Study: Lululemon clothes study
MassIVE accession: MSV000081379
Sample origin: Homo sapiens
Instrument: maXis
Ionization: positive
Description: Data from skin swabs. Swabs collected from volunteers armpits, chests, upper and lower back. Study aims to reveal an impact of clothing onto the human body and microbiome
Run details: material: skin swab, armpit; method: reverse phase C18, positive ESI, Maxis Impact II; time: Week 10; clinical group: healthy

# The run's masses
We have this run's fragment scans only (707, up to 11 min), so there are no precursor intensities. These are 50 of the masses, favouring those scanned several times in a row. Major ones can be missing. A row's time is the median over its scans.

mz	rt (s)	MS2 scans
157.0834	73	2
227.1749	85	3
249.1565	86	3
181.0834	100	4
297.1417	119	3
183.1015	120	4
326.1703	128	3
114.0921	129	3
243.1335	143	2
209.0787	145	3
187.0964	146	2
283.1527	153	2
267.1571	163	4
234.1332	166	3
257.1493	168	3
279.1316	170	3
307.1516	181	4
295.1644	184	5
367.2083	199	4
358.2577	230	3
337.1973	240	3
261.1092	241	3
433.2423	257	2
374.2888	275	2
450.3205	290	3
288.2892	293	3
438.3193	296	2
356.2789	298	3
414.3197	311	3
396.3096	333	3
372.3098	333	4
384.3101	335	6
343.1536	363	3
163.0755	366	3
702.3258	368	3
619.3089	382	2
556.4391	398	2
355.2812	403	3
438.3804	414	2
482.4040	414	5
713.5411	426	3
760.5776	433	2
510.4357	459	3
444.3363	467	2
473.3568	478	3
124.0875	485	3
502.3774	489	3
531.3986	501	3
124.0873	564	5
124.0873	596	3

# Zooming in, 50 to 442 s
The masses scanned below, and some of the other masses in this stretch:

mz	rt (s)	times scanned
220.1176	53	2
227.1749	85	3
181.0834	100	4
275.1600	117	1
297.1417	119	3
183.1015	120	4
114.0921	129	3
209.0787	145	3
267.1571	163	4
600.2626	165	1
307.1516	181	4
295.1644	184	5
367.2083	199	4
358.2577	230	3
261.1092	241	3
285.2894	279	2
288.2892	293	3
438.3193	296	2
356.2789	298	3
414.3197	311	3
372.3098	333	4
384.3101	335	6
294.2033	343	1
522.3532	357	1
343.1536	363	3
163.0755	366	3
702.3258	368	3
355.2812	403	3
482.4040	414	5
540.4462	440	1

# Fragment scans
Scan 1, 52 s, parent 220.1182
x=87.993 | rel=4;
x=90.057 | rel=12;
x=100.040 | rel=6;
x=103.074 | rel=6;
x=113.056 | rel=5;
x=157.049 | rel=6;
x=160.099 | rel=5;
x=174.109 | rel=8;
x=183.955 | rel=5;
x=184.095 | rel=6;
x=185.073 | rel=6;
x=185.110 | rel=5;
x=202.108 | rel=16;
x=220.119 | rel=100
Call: Ion C9H18NO5+, likely [M+H]+ of C9H17NO5; structure open.
Possible structures for C9H17NO5 [M+H]+ (probability):
- pantothenic acid, CC(C)(CO)C(O)C(=O)NCCC(=O)O, p=0.43
- something else, p=0.57
Fragment ions:
- 220.119 C9H18NO5+ (precursor)
- 202.108 C9H16NO4+ (loss of H2O)
- 160.099 C7H14NO3+ (loss of C2H4O2)
- 157.049 C7H9O4+
- 103.074 C5H11O2+
- 100.040 C4H6NO2+
- 90.057 C3H8NO2+

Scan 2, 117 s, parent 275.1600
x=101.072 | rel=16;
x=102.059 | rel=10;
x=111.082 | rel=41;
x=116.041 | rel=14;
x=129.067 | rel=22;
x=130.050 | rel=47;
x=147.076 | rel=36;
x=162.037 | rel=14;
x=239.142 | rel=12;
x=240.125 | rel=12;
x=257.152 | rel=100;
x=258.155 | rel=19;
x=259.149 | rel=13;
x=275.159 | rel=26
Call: Tentatively N(2)-(3-hydroxy-3-methylhexanoyl)-glutamine, CCCC(C)(O)CC(=O)NC(CCC(N)=O)C(=O)O (C12H22N2O5, [M+H]+). Likely class: Carboxylic acids and derivatives.
Possible structures for C12H22N2O5 [M+H]+ (probability):
- N(2)-(3-hydroxy-3-methylhexanoyl)-glutamine, CCCC(C)(O)CC(=O)NC(CCC(N)=O)C(=O)O, p=0.55
- something else, p=0.45
Fragment ions:
- 275.159 C12H23N2O5+ (precursor)
- 257.152 C12H21N2O4+ (loss of H2O)
- 240.125 C12H18NO4+ (loss of H2O + NH3)
- 239.142 C12H19N2O3+ (loss of 2 H2O)
- 147.076 C5H11N2O3+
- 130.050 C5H8NO3+
- 129.067 C5H9N2O2+
- 111.082 C7H11O+
- 101.072 C4H9N2O+

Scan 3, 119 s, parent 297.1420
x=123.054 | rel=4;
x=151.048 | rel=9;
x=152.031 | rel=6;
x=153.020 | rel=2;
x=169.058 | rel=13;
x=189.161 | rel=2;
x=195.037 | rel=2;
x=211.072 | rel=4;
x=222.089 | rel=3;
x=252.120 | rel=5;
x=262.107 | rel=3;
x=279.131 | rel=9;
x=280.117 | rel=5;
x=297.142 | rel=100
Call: Appears at about the same time as scan 2, and together they fit one molecule, C12H22N2O5, as [M+H]+ there and [M+Na]+ here. So this ion is probably C12H22N2NaO5+.
Fragment ions:
- 297.142 C12H22N2NaO5+ (precursor)
- 280.117 C12H19NNaO5+ (loss of NH3)
- 279.131 C12H20N2NaO4+ (loss of H2O)
- 252.120 C11H19NNaO4+ (loss of CH3NO)
- 195.037 C6H8N2NaO4+
- 189.161 C9H21N2O2+
- 169.058 C5H10N2NaO3+
- 153.020 C7H5O4+
- 152.031 C5H7NNaO3+
- 151.048 C5H8N2NaO2+

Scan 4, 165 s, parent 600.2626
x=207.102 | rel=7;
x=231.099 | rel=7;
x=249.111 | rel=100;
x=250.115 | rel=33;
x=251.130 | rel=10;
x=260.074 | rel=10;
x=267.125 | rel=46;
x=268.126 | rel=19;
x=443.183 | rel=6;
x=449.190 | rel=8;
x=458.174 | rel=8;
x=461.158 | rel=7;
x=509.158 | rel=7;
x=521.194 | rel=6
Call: The ion is C28H42NO13+.
Fragment ions:
- 251.130 C14H19O4+
- 249.111 C14H17O4+
- 207.102 C12H15O3+

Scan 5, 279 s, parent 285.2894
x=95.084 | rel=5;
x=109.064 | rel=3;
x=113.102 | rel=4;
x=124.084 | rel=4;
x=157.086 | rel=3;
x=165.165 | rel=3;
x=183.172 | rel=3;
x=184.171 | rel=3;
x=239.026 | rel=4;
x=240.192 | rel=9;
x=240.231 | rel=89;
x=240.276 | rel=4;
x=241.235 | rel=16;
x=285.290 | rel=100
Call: Ion C17H37N2O+, likely [M+H]+ of C17H36N2O; structure open.
Fragment ions:
- 285.290 C17H37N2O+ (precursor)
- 240.231 C15H30NO+ (loss of C2H7N)
- 95.084 C7H11+

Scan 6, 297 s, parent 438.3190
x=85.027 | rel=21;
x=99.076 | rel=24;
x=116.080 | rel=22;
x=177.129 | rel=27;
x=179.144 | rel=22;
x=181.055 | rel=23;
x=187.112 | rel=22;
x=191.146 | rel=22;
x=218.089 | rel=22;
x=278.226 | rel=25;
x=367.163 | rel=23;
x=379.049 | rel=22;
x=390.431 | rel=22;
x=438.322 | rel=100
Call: Level 3: CAR 18:3;O | C25H43NO5 | [M+H]+. The places of the oxygens and of any double bond are not determined.
Fragment ions:
- 438.322 C25H44NO5+ (precursor)
- 187.112 C13H15O+
- 179.144 C12H19O+
- 177.129 C12H17O+
- 85.027 C4H5O2+

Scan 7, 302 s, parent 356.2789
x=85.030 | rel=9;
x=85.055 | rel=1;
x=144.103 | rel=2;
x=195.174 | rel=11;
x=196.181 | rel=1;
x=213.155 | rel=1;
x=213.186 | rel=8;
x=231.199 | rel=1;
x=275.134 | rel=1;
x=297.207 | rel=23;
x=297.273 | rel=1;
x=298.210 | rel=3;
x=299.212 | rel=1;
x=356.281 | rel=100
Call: The ion is C20H38NO4+. Likely class: Fatty Acyls.
Fragment ions:
- 356.281 C20H38NO4+ (precursor)
- 297.207 C17H29O4+ (loss of C3H9N)
- 213.186 C13H25O2+
- 195.174 C13H23O+
- 144.103 C7H14NO2+
- 85.030 C4H5O2+

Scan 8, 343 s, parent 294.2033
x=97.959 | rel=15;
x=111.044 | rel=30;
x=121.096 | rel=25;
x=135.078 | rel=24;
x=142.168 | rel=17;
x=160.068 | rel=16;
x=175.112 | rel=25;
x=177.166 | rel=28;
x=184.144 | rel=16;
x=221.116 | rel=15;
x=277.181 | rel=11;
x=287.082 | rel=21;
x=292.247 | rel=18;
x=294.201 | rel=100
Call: The ion is C15H29NNaO3+. This ion alone may not settle the call.
Fragment ions:
- 294.201 C15H29NNaO3+ (precursor)
- 221.116 C11H18NaO3+ (loss of C4H11N)
- 177.166 C13H21+
- 175.112 C12H15O+
- 135.078 C7H12NaO+
- 111.044 C6H7O2+

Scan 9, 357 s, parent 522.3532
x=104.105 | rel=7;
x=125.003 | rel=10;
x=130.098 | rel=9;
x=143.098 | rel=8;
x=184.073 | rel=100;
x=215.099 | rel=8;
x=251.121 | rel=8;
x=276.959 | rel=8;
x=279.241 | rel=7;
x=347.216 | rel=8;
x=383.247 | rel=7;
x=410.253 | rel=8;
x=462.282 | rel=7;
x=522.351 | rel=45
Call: The ion is C26H53NO7P+.
Fragment ions:
- 522.351 C26H53NO7P+ (precursor)
- 184.073 C5H15NO4P+

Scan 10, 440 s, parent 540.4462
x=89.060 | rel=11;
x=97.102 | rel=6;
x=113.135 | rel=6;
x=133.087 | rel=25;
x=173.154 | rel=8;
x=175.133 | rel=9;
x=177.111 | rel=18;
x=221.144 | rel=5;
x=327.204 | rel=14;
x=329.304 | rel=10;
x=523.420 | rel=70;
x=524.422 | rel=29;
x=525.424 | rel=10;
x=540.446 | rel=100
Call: The ion is C28H62NO8+. Likely class: Organooxygen compounds.
Fragment ions:
- 540.446 C28H62NO8+ (precursor)
- 523.420 C28H59O8+ (loss of NH3)
- 327.204 C14H31O8+
- 175.133 C9H19O3+
- 173.154 C10H21O2+
- 97.102 C7H13+

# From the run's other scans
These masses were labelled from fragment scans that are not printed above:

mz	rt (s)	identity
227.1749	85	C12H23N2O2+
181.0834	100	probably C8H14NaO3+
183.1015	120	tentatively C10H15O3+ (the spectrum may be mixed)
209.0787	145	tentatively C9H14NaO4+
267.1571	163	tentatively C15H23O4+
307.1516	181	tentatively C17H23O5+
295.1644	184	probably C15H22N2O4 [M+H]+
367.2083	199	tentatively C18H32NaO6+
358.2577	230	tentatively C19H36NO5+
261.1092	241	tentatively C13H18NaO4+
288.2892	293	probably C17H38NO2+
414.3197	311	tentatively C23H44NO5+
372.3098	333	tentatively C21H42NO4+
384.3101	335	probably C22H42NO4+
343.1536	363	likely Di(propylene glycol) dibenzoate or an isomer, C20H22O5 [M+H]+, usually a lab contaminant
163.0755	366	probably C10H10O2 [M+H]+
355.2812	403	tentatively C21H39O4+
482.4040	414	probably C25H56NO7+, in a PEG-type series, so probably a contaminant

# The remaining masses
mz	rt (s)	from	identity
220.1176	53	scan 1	probably C9H17NO5 [M+H]+
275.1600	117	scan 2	tentatively N(2)-(3-hydroxy-3-methylhexanoyl)-glutamine, C12H22N2O5 [M+H]+
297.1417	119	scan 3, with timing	probably [M+Na]+ of the molecule that gives 275.1600 (tentatively N(2)-(3-hydroxy-3-methylhexanoyl)-glutamine)
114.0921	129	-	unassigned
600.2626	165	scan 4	C28H42NO13+
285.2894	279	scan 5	probably C17H36N2O [M+H]+
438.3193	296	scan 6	CAR 18:3;O, C25H43NO5 [M+H]+
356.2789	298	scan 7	C20H38NO4+
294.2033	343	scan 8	probably C15H29NNaO3+
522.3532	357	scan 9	C26H53NO7P+
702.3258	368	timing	probably [2M+NH4]+ of the molecule that gives 343.1536 (likely Di(propylene glycol) dibenzoate or an isomer), usually a lab contaminant
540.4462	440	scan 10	C28H62NO8+

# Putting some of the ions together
- At 117 s, 2 masses probably come from one molecule, tentatively N(2)-(3-hydroxy-3-methylhexanoyl)-glutamine (C12H22N2O5): 275.1600 [M+H]+ and 297.1417 [M+Na]+.
- At 363 s, 2 masses probably come from one molecule, likely Di(propylene glycol) dibenzoate or an isomer (C20H22O5), usually a lab contaminant: 343.1536 [M+H]+ and 702.3258 [2M+NH4]+.